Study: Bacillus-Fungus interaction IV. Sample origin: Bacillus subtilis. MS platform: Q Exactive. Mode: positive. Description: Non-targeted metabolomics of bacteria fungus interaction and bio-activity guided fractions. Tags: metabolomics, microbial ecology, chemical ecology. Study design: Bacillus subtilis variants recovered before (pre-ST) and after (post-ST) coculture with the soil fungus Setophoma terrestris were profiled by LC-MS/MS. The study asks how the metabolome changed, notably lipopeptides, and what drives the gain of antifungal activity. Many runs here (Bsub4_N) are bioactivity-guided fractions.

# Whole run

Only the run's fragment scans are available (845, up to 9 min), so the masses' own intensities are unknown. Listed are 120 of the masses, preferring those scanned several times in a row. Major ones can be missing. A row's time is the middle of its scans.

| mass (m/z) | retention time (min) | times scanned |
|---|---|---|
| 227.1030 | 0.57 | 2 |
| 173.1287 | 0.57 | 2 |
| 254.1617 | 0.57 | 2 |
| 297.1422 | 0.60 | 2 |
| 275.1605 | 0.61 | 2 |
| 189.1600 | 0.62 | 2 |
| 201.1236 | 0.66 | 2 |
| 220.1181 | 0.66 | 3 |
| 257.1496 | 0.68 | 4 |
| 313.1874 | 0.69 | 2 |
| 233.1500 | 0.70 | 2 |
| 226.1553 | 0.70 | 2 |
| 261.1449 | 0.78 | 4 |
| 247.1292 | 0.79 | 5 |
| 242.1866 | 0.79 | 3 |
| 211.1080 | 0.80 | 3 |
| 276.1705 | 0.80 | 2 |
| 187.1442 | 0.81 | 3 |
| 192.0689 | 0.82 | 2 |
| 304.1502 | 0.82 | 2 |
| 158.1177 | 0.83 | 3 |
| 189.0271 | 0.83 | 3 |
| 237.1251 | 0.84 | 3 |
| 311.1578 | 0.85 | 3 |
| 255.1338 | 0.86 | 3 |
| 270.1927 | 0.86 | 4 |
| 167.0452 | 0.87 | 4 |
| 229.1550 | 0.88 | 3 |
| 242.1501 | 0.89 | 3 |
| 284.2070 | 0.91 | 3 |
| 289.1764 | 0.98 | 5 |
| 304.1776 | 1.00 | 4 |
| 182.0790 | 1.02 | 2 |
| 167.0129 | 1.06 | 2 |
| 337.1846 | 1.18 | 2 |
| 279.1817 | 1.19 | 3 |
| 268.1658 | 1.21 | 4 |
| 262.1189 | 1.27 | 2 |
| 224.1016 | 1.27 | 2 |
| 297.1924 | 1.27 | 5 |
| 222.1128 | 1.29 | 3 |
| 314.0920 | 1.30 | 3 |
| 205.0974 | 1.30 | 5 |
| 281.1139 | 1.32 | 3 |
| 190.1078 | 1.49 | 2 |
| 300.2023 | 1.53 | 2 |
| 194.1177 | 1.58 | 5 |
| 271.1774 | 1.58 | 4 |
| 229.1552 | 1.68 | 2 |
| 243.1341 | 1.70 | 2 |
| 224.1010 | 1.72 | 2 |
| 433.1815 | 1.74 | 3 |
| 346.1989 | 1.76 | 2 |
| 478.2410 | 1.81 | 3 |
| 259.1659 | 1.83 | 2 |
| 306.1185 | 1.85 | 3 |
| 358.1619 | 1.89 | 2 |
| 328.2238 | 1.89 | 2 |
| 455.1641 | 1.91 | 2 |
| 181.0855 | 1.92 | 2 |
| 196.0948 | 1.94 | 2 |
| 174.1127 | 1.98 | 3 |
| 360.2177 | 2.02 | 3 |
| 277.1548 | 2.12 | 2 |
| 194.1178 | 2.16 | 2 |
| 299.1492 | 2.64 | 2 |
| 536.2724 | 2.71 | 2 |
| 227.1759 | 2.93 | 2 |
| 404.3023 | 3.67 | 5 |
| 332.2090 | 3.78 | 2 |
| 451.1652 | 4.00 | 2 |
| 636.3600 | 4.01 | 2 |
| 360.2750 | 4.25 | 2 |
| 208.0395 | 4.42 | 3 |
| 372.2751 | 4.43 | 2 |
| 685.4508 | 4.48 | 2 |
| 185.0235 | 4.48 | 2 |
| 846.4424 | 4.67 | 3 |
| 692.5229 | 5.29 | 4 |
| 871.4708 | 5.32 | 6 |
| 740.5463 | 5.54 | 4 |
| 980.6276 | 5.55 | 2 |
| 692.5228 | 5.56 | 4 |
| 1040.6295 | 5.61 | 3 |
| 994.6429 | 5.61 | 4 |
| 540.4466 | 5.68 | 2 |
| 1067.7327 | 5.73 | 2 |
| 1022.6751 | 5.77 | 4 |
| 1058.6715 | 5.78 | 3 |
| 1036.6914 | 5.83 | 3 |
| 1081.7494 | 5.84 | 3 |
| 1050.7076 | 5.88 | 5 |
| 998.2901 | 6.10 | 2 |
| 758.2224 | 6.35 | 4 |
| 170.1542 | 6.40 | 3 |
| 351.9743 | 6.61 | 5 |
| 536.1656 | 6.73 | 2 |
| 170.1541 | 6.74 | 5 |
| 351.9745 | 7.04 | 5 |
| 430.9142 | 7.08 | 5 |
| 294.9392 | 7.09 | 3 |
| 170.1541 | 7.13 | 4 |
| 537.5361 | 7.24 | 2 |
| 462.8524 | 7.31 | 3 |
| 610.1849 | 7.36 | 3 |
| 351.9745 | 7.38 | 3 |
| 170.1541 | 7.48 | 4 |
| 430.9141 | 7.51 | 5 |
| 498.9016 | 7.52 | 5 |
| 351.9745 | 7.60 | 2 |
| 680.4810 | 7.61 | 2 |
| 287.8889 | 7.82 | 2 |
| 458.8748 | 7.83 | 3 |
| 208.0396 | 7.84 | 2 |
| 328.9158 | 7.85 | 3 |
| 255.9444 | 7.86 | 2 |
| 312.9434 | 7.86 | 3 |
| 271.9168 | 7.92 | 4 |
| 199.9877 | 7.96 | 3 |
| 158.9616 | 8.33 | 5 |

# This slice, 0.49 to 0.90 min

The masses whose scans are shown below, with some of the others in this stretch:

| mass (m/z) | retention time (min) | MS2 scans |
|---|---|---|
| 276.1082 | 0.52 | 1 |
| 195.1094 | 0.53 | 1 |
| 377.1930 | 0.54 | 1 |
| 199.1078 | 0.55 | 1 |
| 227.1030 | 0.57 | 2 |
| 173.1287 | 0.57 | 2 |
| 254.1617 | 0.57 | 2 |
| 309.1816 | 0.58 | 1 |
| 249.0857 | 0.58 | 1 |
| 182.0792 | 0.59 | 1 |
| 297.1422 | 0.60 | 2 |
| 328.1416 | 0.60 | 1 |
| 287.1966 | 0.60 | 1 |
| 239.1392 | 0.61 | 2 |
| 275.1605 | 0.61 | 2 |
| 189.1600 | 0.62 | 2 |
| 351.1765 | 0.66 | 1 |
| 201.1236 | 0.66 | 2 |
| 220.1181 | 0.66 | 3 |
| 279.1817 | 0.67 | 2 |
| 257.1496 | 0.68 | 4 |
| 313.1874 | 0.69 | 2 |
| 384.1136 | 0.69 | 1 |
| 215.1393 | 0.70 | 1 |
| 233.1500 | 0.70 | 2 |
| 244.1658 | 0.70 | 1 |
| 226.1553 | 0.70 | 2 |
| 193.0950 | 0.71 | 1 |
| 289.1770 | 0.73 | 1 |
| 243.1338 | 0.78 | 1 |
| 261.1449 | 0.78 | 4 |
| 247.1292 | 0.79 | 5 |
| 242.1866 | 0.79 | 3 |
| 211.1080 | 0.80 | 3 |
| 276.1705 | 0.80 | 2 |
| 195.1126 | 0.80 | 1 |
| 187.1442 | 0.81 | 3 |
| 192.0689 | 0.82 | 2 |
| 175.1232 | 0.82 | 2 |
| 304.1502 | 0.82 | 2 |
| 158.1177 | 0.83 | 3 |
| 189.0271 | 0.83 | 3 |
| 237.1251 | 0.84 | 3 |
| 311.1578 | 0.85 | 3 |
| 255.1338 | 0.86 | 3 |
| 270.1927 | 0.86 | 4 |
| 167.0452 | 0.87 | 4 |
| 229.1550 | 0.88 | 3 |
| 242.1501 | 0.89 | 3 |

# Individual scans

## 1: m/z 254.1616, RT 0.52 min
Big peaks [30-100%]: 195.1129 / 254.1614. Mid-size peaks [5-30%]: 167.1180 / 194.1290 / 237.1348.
Tentatively Verpacamide A, NC(N)=NCCCC1NC(=O)C2CCCN2C1=O or a related isomer (C11H19N5O2, [M+H]+). Class: Carboxylic acids and derivatives.
Assigned peaks:
- 167.1180 C9H15N2O+ (C2H5N3O lost)
- 194.1290 C10H16N3O+ (CH4N2O lost)
- 195.1129 C10H15N2O2+ (CH5N3 lost)
- 237.1348 C11H17N4O2+ (NH3 lost)
- 254.1614 C11H20N5O2+ (precursor)

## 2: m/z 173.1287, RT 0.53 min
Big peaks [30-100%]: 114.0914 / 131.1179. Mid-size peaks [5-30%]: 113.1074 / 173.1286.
Likely N-(4-acetamidobutyl)acetamide, CC(=O)NCCCCNC(C)=O (C8H16N2O2, [M+H]+). Class: Carboxylic acids and derivatives.
Possible structures for C8H16N2O2 [M+H]+ (probability):
- N-(4-acetamidobutyl)acetamide, CC(=O)NCCCCNC(C)=O (78%)
- none of these (22%)
Assigned peaks:
- 113.1074 C6H13N2+ (C2H4O2 lost)
- 114.0914 C6H12NO+ (C2H5NO lost)
- 131.1179 C6H15N2O+ (C2H2O lost)
- 173.1286 C8H17N2O2+ (precursor)

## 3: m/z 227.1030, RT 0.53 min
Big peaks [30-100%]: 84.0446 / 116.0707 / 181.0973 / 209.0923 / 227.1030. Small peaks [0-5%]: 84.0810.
C10H14N2O4, [M+H]+: PyroGlu-Pro or an isomer (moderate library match). O=C1CCC(C(=O)N2CCCC2C(=O)O)N1. (Organic acids and derivatives > Carboxylic acids and derivatives).
Assigned peaks:
- 84.0446 C4H6NO+
- 84.0810 C5H10N+
- 116.0707 C5H10NO2+
- 181.0973 C9H13N2O2+ (CH2O2 lost)
- 209.0923 C10H13N2O3+ (H2O lost)
- 227.1030 C10H15N2O4+ (precursor)

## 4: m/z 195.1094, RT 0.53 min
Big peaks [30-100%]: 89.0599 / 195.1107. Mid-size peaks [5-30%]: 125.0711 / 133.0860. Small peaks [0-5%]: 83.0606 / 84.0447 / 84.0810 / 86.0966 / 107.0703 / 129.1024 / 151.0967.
Small ions: 133.0860 C6H13O3+, 89.0599 C4H9O2+. Often a marker: 133.0860 (polyethylene glycol unit), 89.0599 (polyethylene glycol unit); isomers are possible. No confident formula. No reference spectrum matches.

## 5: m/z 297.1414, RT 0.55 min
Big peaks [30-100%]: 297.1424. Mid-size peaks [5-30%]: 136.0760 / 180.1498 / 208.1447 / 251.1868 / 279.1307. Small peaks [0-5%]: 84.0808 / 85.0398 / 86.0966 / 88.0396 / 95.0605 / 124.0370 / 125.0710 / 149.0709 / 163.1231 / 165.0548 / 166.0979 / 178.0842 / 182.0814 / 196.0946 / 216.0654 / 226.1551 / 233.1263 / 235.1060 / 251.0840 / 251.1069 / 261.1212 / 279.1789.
The ion is C12H22N2NaO5+. This ion alone may not settle the call.

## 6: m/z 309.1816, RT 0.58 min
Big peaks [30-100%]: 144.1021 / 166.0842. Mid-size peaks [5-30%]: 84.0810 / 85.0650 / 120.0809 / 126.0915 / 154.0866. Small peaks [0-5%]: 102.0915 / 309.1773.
Tentative composition C16H25N2O4+.
Assigned peaks:
- 84.0810 C5H10N+
- 85.0650 C5H9O+
- 102.0915 C5H12NO+
- 120.0809 C8H10N+
- 126.0915 C7H12NO+
- 144.1021 C7H14NO2+
- 154.0866 C8H12NO2+

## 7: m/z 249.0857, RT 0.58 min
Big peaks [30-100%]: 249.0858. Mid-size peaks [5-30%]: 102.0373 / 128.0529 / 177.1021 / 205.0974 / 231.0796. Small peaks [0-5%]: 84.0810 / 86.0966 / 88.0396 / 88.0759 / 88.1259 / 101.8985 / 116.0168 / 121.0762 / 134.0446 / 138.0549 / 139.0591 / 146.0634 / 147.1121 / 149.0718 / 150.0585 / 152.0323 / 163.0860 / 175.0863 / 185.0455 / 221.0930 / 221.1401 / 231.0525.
Elutes with scan 3, and together they fit one molecule, C10H14N2O4, as [M+H]+ there and [M+Na]+ here. The ion is then C10H14N2NaO4+.

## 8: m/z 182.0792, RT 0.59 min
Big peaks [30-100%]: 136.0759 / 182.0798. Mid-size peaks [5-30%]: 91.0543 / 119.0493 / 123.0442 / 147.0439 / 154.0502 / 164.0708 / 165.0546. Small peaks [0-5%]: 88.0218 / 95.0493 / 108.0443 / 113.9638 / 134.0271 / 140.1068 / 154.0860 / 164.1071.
Tentative composition C7H13NNaO3+. This scan alone may not settle the call.

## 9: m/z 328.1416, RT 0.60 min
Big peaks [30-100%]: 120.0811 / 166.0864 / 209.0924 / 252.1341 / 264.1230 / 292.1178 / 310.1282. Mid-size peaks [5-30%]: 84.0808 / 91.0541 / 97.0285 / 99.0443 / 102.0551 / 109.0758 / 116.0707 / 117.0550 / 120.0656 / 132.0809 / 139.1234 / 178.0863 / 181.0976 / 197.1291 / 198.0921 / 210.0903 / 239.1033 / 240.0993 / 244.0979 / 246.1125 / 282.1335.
Small ions: 139.1234 C8H15N2+, 132.0809 C9H10N+, 120.0811 C8H10N+, 120.0656 C4H10NO3+, 117.0550 C5H9O3+, 116.0707 C5H10NO2+, 109.0758 C6H9N2+, 102.0551 C4H8NO2+, 99.0443 C5H7O2+, 97.0285 C5H5O2+, 91.0541 C7H7+, 84.0808 C5H10N+. Often a marker: 120.0811 (phenylalanine immonium); isomers are possible. No confident formula. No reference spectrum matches.

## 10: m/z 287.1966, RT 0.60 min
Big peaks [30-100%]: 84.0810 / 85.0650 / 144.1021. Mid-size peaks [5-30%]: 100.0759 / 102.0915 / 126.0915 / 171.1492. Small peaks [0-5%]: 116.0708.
The ion is C14H27N2O4+.
Assigned peaks:
- 84.0810 C5H10N+
- 85.0650 C5H9O+
- 100.0759 C5H10NO+
- 102.0915 C5H12NO+
- 126.0915 C7H12NO+
- 144.1021 C7H14NO2+
- 171.1492 C9H19N2O+

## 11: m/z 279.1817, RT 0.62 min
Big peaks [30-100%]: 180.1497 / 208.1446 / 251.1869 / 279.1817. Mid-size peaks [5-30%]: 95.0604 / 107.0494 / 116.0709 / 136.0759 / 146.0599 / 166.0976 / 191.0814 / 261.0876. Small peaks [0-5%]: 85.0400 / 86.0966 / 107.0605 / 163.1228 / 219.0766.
Tentative composition C14H23N4O2+. This ion alone may not settle the call.
Assigned peaks:
- 95.0604 C5H7N2+
- 107.0494 C7H7O+
- 116.0709 C5H10NO2+
- 136.0759 C8H10NO+
- 146.0599 C9H8NO+
- 163.1228 C10H15N2+
- 166.0976 C8H12N3O+
- 180.1497 C10H18N3+ (C4H5NO2 lost)
- 191.0814 C10H11N2O2+ (C4H12N2 lost)
- 208.1446 C11H18N3O+ (C3H5NO lost)
- 251.1869 C13H23N4O+ (CO lost)
- 279.1817 C14H23N4O2+ (precursor)

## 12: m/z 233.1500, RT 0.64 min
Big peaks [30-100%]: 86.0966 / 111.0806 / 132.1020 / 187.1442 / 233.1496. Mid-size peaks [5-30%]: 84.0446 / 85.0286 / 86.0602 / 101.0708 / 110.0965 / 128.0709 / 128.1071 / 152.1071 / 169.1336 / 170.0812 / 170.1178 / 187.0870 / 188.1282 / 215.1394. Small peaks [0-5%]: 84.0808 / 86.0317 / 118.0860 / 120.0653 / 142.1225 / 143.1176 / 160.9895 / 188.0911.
The ion is C10H21N2O4+. Class: Carboxylic acids and derivatives.
Assigned peaks:
- 84.0446 C4H6NO+
- 85.0286 C4H5O2+
- 86.0602 C4H8NO+
- 86.0966 C5H12N+
- 101.0708 C4H9N2O+
- 110.0965 C7H12N+
- 111.0806 C7H11O+
- 118.0860 C5H12NO2+
- 128.0709 C6H10NO2+
- 128.1071 C7H14NO+
- 132.1020 C6H14NO2+
- 152.1071 C9H14NO+
- 169.1336 C9H17N2O+ (CH2O2 + H2O lost)
- 170.0812 C8H12NO3+
- 170.1178 C9H16NO2+ (CH5NO2 lost)
- 187.1442 C9H19N2O2+ (CH2O2 lost)
- 188.1282 C9H18NO3+ (CH3NO lost)
- 215.1394 C10H19N2O3+ (H2O lost)
- 233.1496 C10H21N2O4+ (precursor)

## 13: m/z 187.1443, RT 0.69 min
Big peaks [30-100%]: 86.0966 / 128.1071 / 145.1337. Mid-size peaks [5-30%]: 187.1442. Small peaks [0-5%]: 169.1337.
The ion is C9H19N2O2+. Class: Carboxylic acids and derivatives.
Assigned peaks:
- 86.0966 C5H12N+
- 128.1071 C7H14NO+ (C2H5NO lost)
- 145.1337 C7H17N2O+ (C2H2O lost)
- 187.1442 C9H19N2O2+ (precursor)

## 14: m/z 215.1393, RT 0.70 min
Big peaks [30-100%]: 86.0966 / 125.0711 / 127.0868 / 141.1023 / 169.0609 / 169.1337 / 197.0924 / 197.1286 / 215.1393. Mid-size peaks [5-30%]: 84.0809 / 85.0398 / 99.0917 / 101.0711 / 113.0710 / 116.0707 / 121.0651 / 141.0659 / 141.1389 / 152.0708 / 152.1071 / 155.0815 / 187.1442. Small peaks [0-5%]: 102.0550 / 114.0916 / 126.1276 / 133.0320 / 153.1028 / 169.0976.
Tentative composition C10H19N2O3+.
Possible structures for C10H18N2O3 [M+H]+ (probability):
- CC(C)CC1NC(=O)C(C(C)O)NC1=O (17%)
- 3-butan-2-yl-6-(1-hydroxyethyl)piperazine-2,5-dione, CCC(C)C1NC(=O)C(C(C)O)NC1=O (in silico) (3%)
- none of these (80%)
Assigned peaks:
- 84.0809 C5H10N+
- 85.0398 C3H5N2O+
- 86.0966 C5H12N+
- 99.0917 C5H11N2+
- 101.0711 C4H9N2O+
- 113.0710 C5H9N2O+
- 114.0916 C6H12NO+
- 116.0707 C5H10NO2+ (C5H9NO lost)
- 121.0651 C8H9O+
- 125.0711 C6H9N2O+ (C4H10O2 lost)
- 126.1276 C8H16N+ (C2H3NO3 lost)
- 127.0868 C6H11N2O+ (C4H8O2 lost)
- 141.0659 C6H9N2O2+ (C4H10O lost)
- 141.1023 C7H13N2O+ (C3H6O2 lost)
- 141.1389 C8H17N2+ (C2H2O3 lost)
- 152.0708 C8H10NO2+
- 152.1071 C9H14NO+ (CH5NO2 lost)
- 155.0815 C7H11N2O2+ (C3H8O lost)
- 169.0976 C8H13N2O2+ (C2H6O lost)
- 169.1337 C9H17N2O+ (CH2O2 lost)
- 187.1442 C9H19N2O2+ (CO lost)
- 197.1286 C10H17N2O2+ (H2O lost)
- 215.1393 C10H19N2O3+ (precursor)

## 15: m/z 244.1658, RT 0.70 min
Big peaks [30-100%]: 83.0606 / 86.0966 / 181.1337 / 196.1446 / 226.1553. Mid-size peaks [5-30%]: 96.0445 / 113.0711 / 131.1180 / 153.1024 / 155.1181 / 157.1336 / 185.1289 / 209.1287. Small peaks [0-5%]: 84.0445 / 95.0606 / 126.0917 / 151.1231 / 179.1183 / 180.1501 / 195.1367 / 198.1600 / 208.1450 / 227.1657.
The ion is C11H22N3O3+. Class: Carboxylic acids and derivatives.
Assigned peaks:
- 83.0606 C4H7N2+
- 86.0966 C5H12N+
- 96.0445 C5H6NO+
- 113.0711 C5H9N2O+
- 131.1180 C6H15N2O+
- 151.1231 C9H15N2+ (C2H7NO3 lost)
- 153.1024 C8H13N2O+ (C3H9NO2 lost)
- 155.1181 C8H15N2O+ (C3H7NO2 lost)
- 157.1336 C8H17N2O+ (C3H5NO2 lost)
- 179.1183 C10H15N2O+
- 181.1337 C10H17N2O+ (CH5NO2 lost)
- 185.1289 C9H17N2O2+ (C2H5NO lost)
- 196.1446 C10H18N3O+ (CH4O2 lost)
- 198.1600 C10H20N3O+ (CH2O2 lost)
- 209.1287 C11H17N2O2+ (H2O + NH3 lost)
- 226.1553 C11H20N3O2+ (H2O lost)

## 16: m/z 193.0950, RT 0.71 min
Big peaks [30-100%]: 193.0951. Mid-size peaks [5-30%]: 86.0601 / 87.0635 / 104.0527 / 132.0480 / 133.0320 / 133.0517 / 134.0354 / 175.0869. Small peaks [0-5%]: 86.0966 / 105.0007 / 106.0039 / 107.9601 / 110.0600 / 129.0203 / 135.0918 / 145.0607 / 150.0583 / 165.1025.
The ion is C8H14N2NaO2+. This ion alone may not settle the call.

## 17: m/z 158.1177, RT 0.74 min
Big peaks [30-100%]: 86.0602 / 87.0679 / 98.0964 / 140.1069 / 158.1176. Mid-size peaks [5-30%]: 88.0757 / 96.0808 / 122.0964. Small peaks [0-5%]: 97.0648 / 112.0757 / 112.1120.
Likely formula C8H15NO2 ([M+H]+, ion C8H16NO2+).
Assigned peaks:
- 86.0602 C4H8NO+ (C4H8O lost)
- 88.0757 C4H10NO+ (C4H6O lost)
- 96.0808 C6H10N+ (C2H6O2 lost)
- 98.0964 C6H12N+ (C2H4O2 lost)
- 122.0964 C8H12N+ (2 H2O lost)
- 140.1069 C8H14NO+ (H2O lost)
- 158.1176 C8H16NO2+ (precursor)

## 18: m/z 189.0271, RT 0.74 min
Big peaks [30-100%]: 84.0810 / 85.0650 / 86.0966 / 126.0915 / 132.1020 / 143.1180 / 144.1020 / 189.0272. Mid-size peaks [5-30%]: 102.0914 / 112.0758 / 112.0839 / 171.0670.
The ion is C7H6N2NaO3+. This ion alone may not settle the call. Some main peaks are unassigned, so the spectrum may be mixed.

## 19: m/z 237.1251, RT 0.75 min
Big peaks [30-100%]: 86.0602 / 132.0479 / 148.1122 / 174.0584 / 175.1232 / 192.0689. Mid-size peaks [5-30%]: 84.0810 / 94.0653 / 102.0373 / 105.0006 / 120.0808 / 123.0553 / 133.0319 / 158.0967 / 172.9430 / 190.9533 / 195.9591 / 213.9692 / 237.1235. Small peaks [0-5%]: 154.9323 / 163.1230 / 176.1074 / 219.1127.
Small ions: 158.0967 C11H12N+, 148.1122 C10H14N+, 123.0553 C6H7N2O+, 120.0808 C8H10N+, 94.0653 C6H8N+, 86.0602 C4H8NO+, 84.0810 C5H10N+. No confident formula. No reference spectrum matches.

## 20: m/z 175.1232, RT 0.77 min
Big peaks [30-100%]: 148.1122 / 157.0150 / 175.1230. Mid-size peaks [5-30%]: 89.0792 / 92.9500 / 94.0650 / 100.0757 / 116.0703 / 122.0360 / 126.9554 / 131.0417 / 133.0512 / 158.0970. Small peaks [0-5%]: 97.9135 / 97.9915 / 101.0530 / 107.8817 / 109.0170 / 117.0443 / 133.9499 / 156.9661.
The ion is C11H15N2+.

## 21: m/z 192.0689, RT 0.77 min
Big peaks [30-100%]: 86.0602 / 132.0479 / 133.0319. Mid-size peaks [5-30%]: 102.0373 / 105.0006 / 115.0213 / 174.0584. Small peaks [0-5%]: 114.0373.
The ion is C7H14NO3S+. Class: Carboxylic acids and derivatives.
Assigned peaks:
- 86.0602 C4H8NO+
- 102.0373 C4H8NS+ (C3H6O3 lost)
- 105.0006 C3H5O2S+ (C4H9NO lost)
- 115.0213 C5H7OS+ (C2H7NO2 lost)
- 132.0479 C5H10NOS+ (C2H4O2 lost)
- 133.0319 C5H9O2S+ (C2H5NO lost)
- 174.0584 C7H12NO2S+ (H2O lost)

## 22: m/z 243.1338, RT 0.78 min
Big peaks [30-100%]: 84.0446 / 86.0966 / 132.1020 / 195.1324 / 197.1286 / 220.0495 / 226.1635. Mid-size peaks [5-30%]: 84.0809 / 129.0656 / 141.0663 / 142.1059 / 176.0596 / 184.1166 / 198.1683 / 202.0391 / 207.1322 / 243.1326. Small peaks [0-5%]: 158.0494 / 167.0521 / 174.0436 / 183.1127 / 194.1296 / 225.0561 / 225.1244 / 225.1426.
Likely formula C11H18N2O4 ([M+H]+, ion C11H19N2O4+). Class: Carboxylic acids and derivatives.
Possible structures for C11H18N2O4 [M+H]+ (probability):
- Pyroglutamylleucine, CC(C)CC(NC(=O)C1CCC(=O)N1)C(=O)O (15%)
- PyroglutamylIsoleucine, CCC(C)C(NC(=O)C1CCC(=O)N1)C(=O)O (6%)
- none of these (79%)
Assigned peaks:
- 84.0446 C4H6NO+
- 84.0809 C5H10N+
- 86.0966 C5H12N+
- 129.0656 C5H9N2O2+
- 132.1020 C6H14NO2+
- 141.0663 C6H9N2O2+
- 183.1127 C9H15N2O2+ (C2H4O2 lost)
- 197.1286 C10H17N2O2+ (CH2O2 lost)
- 243.1326 C11H19N2O4+ (precursor)

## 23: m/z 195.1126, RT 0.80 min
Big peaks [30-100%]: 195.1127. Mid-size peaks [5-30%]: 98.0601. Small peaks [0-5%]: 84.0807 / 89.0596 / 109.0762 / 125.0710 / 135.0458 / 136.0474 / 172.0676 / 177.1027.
Tentative composition C10H15N2O2+. This scan alone may not settle the call.
Assigned peaks:
- 84.0807 C5H10N+
- 98.0601 C5H8NO+ (C5H7NO lost)
- 109.0762 C6H9N2+ (C4H6O2 lost)
- 125.0710 C6H9N2O+ (C4H6O lost)
- 177.1027 C10H13N2O+ (H2O lost)
- 195.1127 C10H15N2O2+ (precursor)

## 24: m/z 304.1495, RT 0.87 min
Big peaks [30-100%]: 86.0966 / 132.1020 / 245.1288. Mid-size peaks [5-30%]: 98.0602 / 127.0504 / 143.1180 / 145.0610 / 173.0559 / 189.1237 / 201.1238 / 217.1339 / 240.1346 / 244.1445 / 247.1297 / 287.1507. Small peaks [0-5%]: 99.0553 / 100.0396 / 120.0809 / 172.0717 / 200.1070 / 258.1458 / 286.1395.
Likely formula C12H21N3O6 ([M+H]+, ion C12H22N3O6+). Class: Polypeptides.
Possible structures for C12H21N3O6 [M+H]+ (probability):
- Asp-Gly-Leu, CC(C)CC(NC(=O)CNC(=O)C(N)CC(=O)O)C(=O)O (15%)
- Asp-Gly-Ile, CCC(C)C(NC(=O)CNC(=O)C(N)CC(=O)O)C(=O)O (8%)
- none of these (77%)
Assigned peaks:
- 86.0966 C5H12N+
- 98.0602 C5H8NO+
- 127.0504 C5H7N2O2+
- 132.1020 C6H14NO2+
- 143.1180 C7H15N2O+
- 145.0610 C5H9N2O3+
- 172.0717 C6H10N3O3+
- 173.0559 C6H9N2O4+
- 189.1237 C8H17N2O3+
- 201.1238 C9H17N2O3+
- 240.1346 C11H18N3O3+ (CH2O2 + H2O lost)
- 247.1297 C10H19N2O5+ (C2H3NO lost)

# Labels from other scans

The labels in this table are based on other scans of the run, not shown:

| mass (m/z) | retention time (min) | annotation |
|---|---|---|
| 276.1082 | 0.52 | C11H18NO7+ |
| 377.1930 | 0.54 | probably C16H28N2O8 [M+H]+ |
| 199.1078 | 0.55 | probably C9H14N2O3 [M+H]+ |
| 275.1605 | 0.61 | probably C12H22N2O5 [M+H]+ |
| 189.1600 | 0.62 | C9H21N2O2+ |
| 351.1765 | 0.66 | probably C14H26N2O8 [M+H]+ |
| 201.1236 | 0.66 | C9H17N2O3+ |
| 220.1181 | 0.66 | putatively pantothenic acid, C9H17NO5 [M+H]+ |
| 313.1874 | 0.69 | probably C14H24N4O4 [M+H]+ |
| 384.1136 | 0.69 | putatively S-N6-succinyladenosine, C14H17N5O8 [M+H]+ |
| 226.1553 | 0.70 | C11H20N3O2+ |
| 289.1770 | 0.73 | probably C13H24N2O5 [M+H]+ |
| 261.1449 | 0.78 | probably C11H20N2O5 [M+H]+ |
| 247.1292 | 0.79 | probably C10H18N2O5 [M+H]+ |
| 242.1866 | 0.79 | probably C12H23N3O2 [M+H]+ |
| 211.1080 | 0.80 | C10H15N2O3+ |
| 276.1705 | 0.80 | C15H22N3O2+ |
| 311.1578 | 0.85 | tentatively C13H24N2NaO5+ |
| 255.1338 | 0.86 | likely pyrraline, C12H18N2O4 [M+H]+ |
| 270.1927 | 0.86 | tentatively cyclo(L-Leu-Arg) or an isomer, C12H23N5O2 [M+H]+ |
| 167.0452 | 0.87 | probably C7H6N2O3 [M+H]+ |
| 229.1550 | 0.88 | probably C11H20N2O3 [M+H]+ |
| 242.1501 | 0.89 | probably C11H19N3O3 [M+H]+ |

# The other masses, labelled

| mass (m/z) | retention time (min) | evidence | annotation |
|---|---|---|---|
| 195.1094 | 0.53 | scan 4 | unassigned |
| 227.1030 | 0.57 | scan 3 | tentatively PyroGlu-Pro or an isomer, C10H14N2O4 [M+H]+ |
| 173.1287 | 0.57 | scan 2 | likely N-(4-acetamidobutyl)acetamide, C8H16N2O2 [M+H]+ |
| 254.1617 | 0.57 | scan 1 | tentatively Verpacamide A or an isomer, C11H19N5O2 [M+H]+ |
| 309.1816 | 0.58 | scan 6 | tentatively C16H25N2O4+ |
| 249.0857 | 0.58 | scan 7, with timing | probably [M+Na]+ of the molecule that gives 227.1030 (tentatively PyroGlu-Pro or an isomer) |
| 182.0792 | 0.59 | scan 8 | tentatively C7H13NNaO3+ |
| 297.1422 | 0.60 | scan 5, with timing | probably [M+Na]+ of the molecule that gives 275.1605 (C12H22N2O5) |
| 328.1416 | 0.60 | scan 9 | unassigned |
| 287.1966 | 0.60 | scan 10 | C14H27N2O4+ |
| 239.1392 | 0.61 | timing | probably [M+H-2H2O]+ of the molecule that gives 275.1605 (C12H22N2O5) |
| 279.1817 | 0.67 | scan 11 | tentatively C14H23N4O2+ |
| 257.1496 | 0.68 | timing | probably [M+H-H2O]+ of the molecule that gives 275.1605 (C12H22N2O5) |
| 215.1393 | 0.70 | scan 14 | tentatively C10H19N2O3+ |
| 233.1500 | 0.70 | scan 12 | C10H21N2O4+ |
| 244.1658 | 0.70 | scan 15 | C11H22N3O3+ |
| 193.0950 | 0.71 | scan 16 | probably C8H14N2NaO2+ |
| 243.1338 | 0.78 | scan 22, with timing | probably [M+H-H2O]+ of the molecule that gives 261.1449 (C11H20N2O5) |
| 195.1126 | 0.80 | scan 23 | tentatively C10H15N2O2+ |
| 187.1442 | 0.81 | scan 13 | C9H19N2O2+ |
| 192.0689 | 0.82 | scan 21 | C7H14NO3S+ |
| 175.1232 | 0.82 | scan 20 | probably C11H15N2+ |
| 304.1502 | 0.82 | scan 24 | probably C12H21N3O6 [M+H]+ |
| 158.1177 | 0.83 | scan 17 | probably C8H15NO2 [M+H]+ |
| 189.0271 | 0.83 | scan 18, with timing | probably [M+Na]+ of the molecule that gives 167.0452 (C7H6N2O3) |
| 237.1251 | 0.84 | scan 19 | unassigned |

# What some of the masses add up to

- At 0.57 min, 2 masses probably come from one molecule, tentatively PyroGlu-Pro or an isomer (C10H14N2O4): 227.1030 [M+H]+ and 249.0857 [M+Na]+.
- At 0.61 min, 4 masses probably come from one molecule, C12H22N2O5: 275.1605 [M+H]+, 297.1422 [M+Na]+, 257.1496 [M+H-H2O]+ and 239.1392 [M+H-2H2O]+.
- At 0.78 min, 2 masses probably come from one molecule, C11H20N2O5: 261.1449 [M+H]+ and 243.1338 [M+H-H2O]+.
- At 0.87 min, 2 masses probably come from one molecule, C7H6N2O3: 167.0452 [M+H]+ and 189.0271 [M+Na]+.